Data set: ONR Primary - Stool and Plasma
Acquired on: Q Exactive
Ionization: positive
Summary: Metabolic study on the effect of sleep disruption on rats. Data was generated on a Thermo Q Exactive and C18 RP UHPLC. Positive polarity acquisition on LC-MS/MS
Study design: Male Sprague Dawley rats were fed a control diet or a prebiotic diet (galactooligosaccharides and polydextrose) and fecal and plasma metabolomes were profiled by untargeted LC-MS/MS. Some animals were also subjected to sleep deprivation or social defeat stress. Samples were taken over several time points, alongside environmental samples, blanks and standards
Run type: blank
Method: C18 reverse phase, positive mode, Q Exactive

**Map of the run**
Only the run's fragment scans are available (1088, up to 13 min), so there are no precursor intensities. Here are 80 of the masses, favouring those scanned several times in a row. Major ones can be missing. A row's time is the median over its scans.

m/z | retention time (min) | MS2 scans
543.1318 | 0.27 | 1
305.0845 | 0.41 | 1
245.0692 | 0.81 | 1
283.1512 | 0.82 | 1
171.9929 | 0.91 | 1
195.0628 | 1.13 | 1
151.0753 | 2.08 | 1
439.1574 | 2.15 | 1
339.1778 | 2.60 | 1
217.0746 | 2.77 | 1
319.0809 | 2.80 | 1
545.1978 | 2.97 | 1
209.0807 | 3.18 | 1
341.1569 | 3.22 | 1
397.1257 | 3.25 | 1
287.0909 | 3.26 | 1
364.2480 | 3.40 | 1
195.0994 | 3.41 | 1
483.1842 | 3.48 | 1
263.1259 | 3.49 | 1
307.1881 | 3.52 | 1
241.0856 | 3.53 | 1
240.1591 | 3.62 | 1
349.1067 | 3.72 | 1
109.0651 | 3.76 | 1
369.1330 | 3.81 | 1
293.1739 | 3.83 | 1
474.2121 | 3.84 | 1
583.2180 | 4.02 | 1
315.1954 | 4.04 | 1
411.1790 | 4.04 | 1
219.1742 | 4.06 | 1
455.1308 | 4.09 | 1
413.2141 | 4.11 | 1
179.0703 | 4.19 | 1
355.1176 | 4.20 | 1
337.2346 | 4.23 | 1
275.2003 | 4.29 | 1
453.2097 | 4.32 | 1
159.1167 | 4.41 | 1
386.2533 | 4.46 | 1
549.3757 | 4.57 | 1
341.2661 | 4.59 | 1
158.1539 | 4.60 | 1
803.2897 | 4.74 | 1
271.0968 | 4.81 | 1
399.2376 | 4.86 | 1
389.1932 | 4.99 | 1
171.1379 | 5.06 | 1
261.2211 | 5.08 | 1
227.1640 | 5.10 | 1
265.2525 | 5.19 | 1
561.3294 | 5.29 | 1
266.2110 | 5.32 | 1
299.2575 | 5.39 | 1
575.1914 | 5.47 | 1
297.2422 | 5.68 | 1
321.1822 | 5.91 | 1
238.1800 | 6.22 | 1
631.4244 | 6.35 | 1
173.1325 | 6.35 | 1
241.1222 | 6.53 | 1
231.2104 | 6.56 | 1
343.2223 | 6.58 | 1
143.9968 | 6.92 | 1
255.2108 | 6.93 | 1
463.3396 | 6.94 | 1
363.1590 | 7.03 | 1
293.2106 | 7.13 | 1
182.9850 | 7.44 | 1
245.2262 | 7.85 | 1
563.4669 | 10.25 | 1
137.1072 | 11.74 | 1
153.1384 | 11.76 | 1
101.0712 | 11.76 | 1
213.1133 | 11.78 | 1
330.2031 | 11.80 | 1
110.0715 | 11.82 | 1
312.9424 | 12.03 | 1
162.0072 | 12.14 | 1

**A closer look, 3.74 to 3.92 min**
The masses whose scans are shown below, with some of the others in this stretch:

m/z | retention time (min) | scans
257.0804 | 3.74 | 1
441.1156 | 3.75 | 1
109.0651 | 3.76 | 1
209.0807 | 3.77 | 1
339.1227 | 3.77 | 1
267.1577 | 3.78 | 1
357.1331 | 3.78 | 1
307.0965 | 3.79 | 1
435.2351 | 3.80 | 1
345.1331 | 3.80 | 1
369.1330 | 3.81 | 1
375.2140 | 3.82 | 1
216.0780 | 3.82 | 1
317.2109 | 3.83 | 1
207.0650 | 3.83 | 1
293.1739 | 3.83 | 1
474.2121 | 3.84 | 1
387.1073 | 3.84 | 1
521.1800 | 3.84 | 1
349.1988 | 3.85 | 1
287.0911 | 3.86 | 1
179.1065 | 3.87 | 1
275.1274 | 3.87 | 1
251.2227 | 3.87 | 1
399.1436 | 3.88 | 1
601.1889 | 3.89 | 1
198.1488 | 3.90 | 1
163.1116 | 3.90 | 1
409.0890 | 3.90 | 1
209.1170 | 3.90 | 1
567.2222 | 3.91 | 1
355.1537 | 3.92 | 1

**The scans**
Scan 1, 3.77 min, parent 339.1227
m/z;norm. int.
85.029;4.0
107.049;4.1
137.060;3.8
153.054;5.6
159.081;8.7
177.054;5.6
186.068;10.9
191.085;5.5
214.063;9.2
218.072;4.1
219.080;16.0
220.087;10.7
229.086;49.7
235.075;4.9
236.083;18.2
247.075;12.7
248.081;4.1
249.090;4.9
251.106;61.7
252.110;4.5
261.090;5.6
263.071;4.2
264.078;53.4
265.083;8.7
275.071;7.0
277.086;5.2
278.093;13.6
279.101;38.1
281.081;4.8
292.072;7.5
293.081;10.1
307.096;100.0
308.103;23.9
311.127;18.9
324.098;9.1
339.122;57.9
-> Ion formula C20H19O5+; adduct and structure open. Confidence 1.00.
Peak formulas, by exact mass:
  107.049: C7H7O+
  153.054: C8H9O3+
  159.081: C11H11O+
  177.054: C10H9O3+
  186.068: C12H10O2+•
  191.085: C15H11+
  219.080: C16H11O+
  229.086: C14H13O3+
  235.075: C16H11O2+
  236.083: C16H12O2+•
  251.106: C17H15O2+ (C3H4O3 lost)
  261.090: C18H13O2+ (C2H6O3 lost)
  263.071: C17H11O3+ (C3H8O2 lost)
  264.078: C17H12O3+•
  275.071: C18H11O3+
  277.086: C18H13O3+ (C2H6O2 lost)
  279.101: C18H15O3+ (C2H4O2 lost)
  281.081: C17H13O4+ (C3H6O lost)
  293.081: C18H13O4+ (C2H6O lost)
  307.096: C19H15O4+ (CH4O lost)
  311.127: C19H19O4+ (CO lost)
  339.122: precursor

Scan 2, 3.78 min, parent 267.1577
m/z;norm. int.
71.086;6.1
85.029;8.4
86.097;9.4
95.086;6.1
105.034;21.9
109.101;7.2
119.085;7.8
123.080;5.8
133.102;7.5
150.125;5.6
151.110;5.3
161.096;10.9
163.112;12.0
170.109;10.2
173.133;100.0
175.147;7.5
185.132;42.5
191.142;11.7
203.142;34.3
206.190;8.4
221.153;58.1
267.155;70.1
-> Losses from the precursor: CH2O2 to 221.153, CH2O2 + H2O to 203.142. Low-mass fragments fit 173.133 C13H17+, 163.112 C11H15O+, 133.102 C10H13+, 123.080 C8H11O+, 119.085 C9H11+, 109.101 C8H13+, 95.086 C7H11+, 86.097 C5H12N+, 85.029 C4H5O2+, 71.086 C5H11+.

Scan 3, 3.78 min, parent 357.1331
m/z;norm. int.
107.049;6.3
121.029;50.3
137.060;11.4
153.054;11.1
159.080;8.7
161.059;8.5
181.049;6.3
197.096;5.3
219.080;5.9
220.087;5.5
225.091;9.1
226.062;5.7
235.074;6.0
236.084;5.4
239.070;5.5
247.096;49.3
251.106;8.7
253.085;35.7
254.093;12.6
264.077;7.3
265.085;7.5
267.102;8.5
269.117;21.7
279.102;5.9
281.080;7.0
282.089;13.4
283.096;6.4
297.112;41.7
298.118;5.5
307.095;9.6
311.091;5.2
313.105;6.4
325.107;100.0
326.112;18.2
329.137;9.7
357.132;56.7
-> Ion formula C20H21O6+; adduct and structure open. Confidence 0.99.
Peak formulas, by exact mass:
  107.049: C7H7O+
  121.029: C7H5O2+
  137.060: C8H9O2+
  153.054: C8H9O3+
  159.080: C11H11O+
  161.059: C10H9O2+
  181.049: C9H9O4+
  197.096: C14H13O+
  225.091: C15H13O2+
  239.070: C15H11O3+
  247.096: C14H15O4+
  251.106: C17H15O2+
  253.085: C16H13O3+
  267.102: C17H15O3+ (C3H6O3 lost)
  269.117: C17H17O3+ (C3H4O3 lost)
  279.102: C18H15O3+ (C2H6O3 lost)
  282.089: C17H14O4+•
  297.112: C18H17O4+ (C2H4O2 lost)
  311.091: C18H15O5+ (C2H6O lost)
  325.107: C19H17O5+ (CH4O lost)
  357.132: precursor

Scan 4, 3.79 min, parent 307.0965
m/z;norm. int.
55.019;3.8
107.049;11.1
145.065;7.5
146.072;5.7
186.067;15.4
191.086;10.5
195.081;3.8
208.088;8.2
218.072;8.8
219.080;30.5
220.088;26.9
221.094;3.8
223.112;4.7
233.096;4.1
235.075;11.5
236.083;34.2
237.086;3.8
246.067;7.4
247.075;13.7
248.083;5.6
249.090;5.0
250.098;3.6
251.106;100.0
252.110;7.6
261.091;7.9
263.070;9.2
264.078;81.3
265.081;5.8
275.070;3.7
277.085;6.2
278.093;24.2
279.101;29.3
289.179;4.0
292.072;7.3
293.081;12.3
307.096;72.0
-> Ion formula C19H15O4+; adduct and structure open. Confidence 1.00.
Peak formulas, by exact mass:
  107.049: C7H7O+
  145.065: C10H9O+
  186.067: C12H10O2+•
  191.086: C15H11+
  219.080: C16H11O+ (C3H4O3 lost)
  220.088: C16H12O+•
  223.112: C16H15O+ (C3O3 lost)
  233.096: C17H13O+ (C2H2O3 lost)
  235.075: C16H11O2+ (C3H4O2 lost)
  236.083: C16H12O2+•
  247.075: C17H11O2+ (C2H4O2 lost)
  251.106: C17H15O2+ (C2O2 lost)
  261.091: C18H13O2+ (CH2O2 lost)
  263.070: C17H11O3+ (C2H4O lost)
  264.078: C17H12O3+•
  278.093: C18H14O3+•
  293.081: C18H13O4+ (CH2 lost)
  307.096: precursor

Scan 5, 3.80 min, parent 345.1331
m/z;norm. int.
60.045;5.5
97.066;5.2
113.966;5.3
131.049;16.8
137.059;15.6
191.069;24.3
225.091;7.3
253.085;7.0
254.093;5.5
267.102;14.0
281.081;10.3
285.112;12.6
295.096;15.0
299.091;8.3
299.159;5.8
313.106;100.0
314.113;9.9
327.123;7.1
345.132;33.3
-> Ion formula C19H21O6+; adduct and structure open. A better scan would help confirm this.

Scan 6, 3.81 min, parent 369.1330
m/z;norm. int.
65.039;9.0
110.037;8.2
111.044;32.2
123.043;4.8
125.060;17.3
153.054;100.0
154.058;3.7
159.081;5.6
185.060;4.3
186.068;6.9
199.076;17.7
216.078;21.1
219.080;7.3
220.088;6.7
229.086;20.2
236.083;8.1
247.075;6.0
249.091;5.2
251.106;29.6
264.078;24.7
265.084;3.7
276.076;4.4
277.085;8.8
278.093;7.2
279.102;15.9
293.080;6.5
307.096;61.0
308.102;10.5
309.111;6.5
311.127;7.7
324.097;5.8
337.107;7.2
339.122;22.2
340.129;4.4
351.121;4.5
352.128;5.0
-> C21H21O6+; most likely C21H20O6 as [M+H]+. No structure assigned. Confidence 0.82.
Peak formulas, by exact mass:
  65.039: C5H5+
  111.044: C6H7O2+
  125.060: C7H9O2+
  153.054: C8H9O3+
  159.081: C11H11O+
  185.060: C12H9O2+
  199.076: C13H11O2+
  216.078: C13H12O3+•
  229.086: C14H13O3+
  247.075: C17H11O2+
  249.091: C17H13O2+
  251.106: C17H15O2+
  264.078: C17H12O3+•
  279.102: C18H15O3+ (C3H6O3 lost)
  293.080: C18H13O4+ (C3H8O2 lost)
  307.096: C19H15O4+ (C2H6O2 lost)
  311.127: C19H19O4+ (C2H2O2 lost)
  337.107: C20H17O5+ (CH4O lost)
  339.122: C20H19O5+ (CH2O lost)

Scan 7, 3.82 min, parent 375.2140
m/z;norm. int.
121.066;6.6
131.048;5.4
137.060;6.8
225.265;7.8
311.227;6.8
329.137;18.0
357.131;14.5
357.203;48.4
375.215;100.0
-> C20H32NaO5+; most likely C20H32O5 as [M+Na]+. No structure assigned. Confidence 0.83. Likely class: Fatty Acyls.
Peak formulas, by exact mass:
  121.066: C8H9O+
  131.048: C9H7O+
  137.060: C8H9O2+
  357.203: C20H30NaO4+ (H2O lost)
  375.215: precursor
Candidates for C20H32O5 [M+Na]+, with the chance of each:
  Prostaglandin E2, CCCCCC(O)C=CC1C(O)CC(=O)C1CC=CCCCC(=O)O: 0.47
  PGI2, CCCCCC(O)C=CC1C(O)CC2OC(=CCCCC(=O)O)CC21: 0.09
  PGD2 (LMFA03010004), CCCCCC(O)C=CC1C(=O)CC(O)C1CC=CCCCC(=O)O: 0.06
  Prostaglandin H2, CCCCCC(O)C=CC1C2CC(OO2)C1CC=CCCCC(=O)O: 0.03
  other: 0.35

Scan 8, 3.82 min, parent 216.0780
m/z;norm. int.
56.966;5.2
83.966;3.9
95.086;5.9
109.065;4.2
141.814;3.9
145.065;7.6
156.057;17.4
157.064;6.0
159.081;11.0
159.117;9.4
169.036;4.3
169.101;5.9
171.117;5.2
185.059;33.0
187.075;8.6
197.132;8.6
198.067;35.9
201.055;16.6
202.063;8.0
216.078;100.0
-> Losses from the precursor: H2O to 198.067, C2H4O2 to 156.057. Low-mass fragments fit 109.065 C7H9O+, 95.086 C7H11+.

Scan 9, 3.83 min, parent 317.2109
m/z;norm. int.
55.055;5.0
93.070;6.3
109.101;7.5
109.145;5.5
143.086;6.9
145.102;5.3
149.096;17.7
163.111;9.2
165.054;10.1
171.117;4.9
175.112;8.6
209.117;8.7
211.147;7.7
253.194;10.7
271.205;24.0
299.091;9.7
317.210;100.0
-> C20H29O3+; most likely C20H28O3 as [M+H]+. No structure assigned. Confidence 0.71.
Peak formulas, by exact mass:
  55.055: C4H7+
  93.070: C7H9+
  109.101: C8H13+
  143.086: C11H11+
  145.102: C11H13+
  149.096: C10H13O+
  165.054: C9H9O3+
  171.117: C13H15+
  175.112: C12H15O+
  209.117: C12H17O3+
  317.210: precursor
Candidates for C20H28O3 [M+H]+, with the chance of each:
  C=C1C(=O)C23CCC4C(C)(C(=O)O)CCCC4(C)C2CCC1C3: 0.15
  C=C1C(=O)C23CCC1CC2C1(C)CCCC(C)(C(=O)O)C1CC3: 0.09
  CC(C)C1=CCC2C(=CCC3C(C)(C(=O)O)CCCC23C)C1=O: 0.08
  C=CC1(C)CC2CCC3C(C)(C(=O)O)CCCC3(C)C2=CC1=O: 0.08
  CC1=CC23CCC4C(C)(C(=O)O)CCCC4(C)C2CC1C(=O)C3: 0.04
  other: 0.56

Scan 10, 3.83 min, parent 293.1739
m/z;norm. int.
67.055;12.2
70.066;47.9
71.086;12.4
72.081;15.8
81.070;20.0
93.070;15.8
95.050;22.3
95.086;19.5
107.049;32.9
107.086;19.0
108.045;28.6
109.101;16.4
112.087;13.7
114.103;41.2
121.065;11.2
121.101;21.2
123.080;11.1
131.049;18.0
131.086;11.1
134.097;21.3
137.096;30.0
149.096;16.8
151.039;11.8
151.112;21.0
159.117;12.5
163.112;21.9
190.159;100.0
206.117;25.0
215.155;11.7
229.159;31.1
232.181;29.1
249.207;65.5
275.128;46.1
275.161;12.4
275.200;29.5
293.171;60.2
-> Losses from the precursor: CH2O2 + H2O to 229.159. Low-mass fragments fit 163.112 C11H15O+, 159.117 C12H15+, 151.112 C10H15O+, 149.096 C10H13O+, 137.096 C9H13O+, 134.097 C9H12N+, 131.086 C10H11+, 131.049 C9H7O+, 123.080 C8H11O+, 121.101 C9H13+, 121.065 C8H9O+, 114.103 C5H12N3+, 112.087 C5H10N3+, 109.101 C8H13+, 107.086 C8H11+, 107.049 C7H7O+, 95.086 C7H11+, 95.050 C6H7O+, 93.070 C7H9+, 81.070 C6H9+, 72.081 C4H10N+, 71.086 C5H11+, 70.066 C4H8N+.

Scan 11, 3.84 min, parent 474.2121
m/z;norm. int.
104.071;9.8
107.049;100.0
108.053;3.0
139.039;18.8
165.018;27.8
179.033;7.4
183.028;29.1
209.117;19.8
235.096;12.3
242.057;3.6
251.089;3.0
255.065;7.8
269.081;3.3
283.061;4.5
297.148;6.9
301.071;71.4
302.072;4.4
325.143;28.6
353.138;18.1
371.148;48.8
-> Ion formula probably C25H32NO8+. Confidence 0.79.
Peak formulas, by exact mass:
  104.071: C4H10NO2+
  107.049: C7H7O+
  139.039: C7H7O3+
  165.018: C8H5O4+
  179.033: C9H7O4+
  183.028: C8H7O5+
  209.117: C12H17O3+
  255.065: C15H11O4+
  283.061: C16H11O5+
  301.071: C16H13O6+
  325.143: C20H21O4+

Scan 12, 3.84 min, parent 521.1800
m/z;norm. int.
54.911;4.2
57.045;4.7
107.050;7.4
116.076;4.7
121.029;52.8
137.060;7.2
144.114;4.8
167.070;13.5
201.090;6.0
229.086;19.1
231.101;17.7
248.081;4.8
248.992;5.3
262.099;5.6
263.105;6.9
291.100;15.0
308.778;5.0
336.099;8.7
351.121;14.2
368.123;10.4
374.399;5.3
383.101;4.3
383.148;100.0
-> Ion formula C29H29O9+; adduct and structure open.

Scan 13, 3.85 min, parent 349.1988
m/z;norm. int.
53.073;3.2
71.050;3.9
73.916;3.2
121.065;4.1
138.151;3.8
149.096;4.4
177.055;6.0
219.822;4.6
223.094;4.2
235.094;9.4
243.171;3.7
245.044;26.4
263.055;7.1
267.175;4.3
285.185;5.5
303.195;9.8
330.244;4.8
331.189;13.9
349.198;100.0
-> Losses from the precursor: H2O to 331.189, CH2O2 to 303.195. Low-mass fragments fit 149.096 C10H13O+, 121.065 C8H9O+.

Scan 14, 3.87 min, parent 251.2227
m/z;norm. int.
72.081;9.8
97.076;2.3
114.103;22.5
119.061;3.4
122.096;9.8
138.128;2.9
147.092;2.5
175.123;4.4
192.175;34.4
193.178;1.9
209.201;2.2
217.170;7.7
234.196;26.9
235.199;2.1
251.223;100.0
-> C14H27N4+; most likely C14H26N4 as [M+H]+. No structure assigned. Confidence 0.81.
Peak formulas, by exact mass:
  72.081: C4H10N+
  97.076: C5H9N2+
  114.103: C5H12N3+
  119.061: C7H7N2+
  122.096: C8H12N+
  138.128: C9H16N+
  192.175: C13H22N+ (CH5N3 lost)
  234.196: C14H24N3+ (NH3 lost)
  251.223: precursor

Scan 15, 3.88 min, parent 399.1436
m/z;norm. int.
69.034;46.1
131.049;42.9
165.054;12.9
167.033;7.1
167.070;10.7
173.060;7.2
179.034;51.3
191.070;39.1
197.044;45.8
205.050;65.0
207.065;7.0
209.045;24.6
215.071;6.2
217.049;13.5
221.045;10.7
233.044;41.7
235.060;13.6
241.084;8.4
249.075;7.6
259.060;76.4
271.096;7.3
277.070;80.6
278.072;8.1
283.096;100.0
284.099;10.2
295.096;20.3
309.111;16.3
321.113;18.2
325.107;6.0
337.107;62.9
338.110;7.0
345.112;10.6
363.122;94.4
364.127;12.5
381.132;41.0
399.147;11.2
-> C22H23O7+; most likely C22H22O7 as [M+H]+. No structure assigned. Confidence 0.82.
Peak formulas, by exact mass:
  69.034: C4H5O+
  131.049: C9H7O+
  165.054: C9H9O3+
  167.033: C8H7O4+
  167.070: C9H11O3+
  173.060: C11H9O2+
  179.034: C9H7O4+
  191.070: C11H11O3+
  197.044: C9H9O5+
  205.050: C11H9O4+
  207.065: C11H11O4+
  209.045: C10H9O5+
  215.071: C13H11O3+
  217.049: C12H9O4+
  221.045: C11H9O5+
  233.044: C12H9O5+
  235.060: C12H11O5+
  249.075: C13H13O5+
  259.060: C14H11O5+
  271.096: C16H15O4+
  277.070: C14H13O6+
  283.096: C17H15O4+
  321.113: C20H17O4+ (C2H6O3 lost)
  325.107: C19H17O5+ (C3H6O2 lost)
  337.107: C20H17O5+ (C2H6O2 lost)
  345.112: C22H17O4+ (3 H2O lost)
  399.147: precursor

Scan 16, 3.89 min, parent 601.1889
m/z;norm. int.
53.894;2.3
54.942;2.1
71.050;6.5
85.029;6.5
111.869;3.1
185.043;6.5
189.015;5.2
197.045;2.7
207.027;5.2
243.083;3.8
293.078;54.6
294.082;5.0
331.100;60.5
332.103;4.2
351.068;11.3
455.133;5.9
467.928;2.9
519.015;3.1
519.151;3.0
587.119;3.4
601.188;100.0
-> C28H34NaO13+; most likely C28H34O13 as [M+Na]+. No structure assigned. Confidence 0.99. Likely class: Flavonoids.
Peak formulas, by exact mass:
  71.050: C4H7O+
  85.029: C4H5O2+
  185.043: C6H10NaO5+
  189.015: C8H6NaO4+
  197.045: C9H9O5+
  207.027: C8H8NaO5+
  243.083: C9H16NaO6+
  293.078: C16H14NaO4+
  331.100: C12H20NaO9+
  455.133: C22H24NaO9+
  519.151: C25H27O12+ (C3H7NaO lost)
  601.188: precursor
Candidates for C28H34O13 [M+Na]+, with the chance of each:
  COc1cc2c(c(OC3OC(COC4OC(C)C(O)C(O)C4O)C(O)C(O)C3O)c1)C(=O)CC(c1ccccc1)O2 (in silico): 0.06
  COc1cc(OC2OC(COC3OC(C)C(O)C(O)C3O)C(O)C(O)C2O)cc2c1C(=O)CC(c1ccccc1)O2 (in silico): 0.04
  other: 0.90

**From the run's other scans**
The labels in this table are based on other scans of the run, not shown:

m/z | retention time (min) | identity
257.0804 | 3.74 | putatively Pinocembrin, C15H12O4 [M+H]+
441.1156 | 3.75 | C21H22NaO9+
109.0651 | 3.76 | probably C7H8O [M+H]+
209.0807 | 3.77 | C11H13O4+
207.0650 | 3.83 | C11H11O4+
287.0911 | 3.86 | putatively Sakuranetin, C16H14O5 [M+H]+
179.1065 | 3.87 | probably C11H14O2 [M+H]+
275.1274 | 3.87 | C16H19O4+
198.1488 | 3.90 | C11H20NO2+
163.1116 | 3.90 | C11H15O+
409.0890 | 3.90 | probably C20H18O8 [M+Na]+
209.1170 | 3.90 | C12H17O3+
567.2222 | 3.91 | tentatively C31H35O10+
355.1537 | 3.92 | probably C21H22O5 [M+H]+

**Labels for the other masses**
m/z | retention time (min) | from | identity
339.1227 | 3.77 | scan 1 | C20H19O5+
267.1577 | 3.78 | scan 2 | not assigned
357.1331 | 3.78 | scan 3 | C20H21O6+
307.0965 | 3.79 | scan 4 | C19H15O4+
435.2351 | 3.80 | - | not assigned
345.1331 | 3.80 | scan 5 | probably C19H21O6+
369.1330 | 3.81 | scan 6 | probably C21H20O6 [M+H]+
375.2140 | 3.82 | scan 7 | probably C20H32O5 [M+Na]+
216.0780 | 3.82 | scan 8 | not assigned
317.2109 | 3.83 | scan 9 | probably C20H28O3 [M+H]+
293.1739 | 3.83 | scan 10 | not assigned
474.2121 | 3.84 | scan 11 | tentatively C25H32NO8+
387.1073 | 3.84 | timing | probably [M+H]+ of the molecule that gives 409.0890 (C20H18O8)
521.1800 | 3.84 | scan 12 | probably C29H29O9+
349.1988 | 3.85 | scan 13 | not assigned
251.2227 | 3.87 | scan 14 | probably C14H26N4 [M+H]+
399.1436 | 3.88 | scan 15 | probably C22H22O7 [M+H]+
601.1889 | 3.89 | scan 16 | probably C28H34O13 [M+Na]+

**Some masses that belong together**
- At 3.90 min, 2 masses probably come from one molecule, C20H18O8: 409.0890 [M+Na]+ and 387.1073 [M+H]+.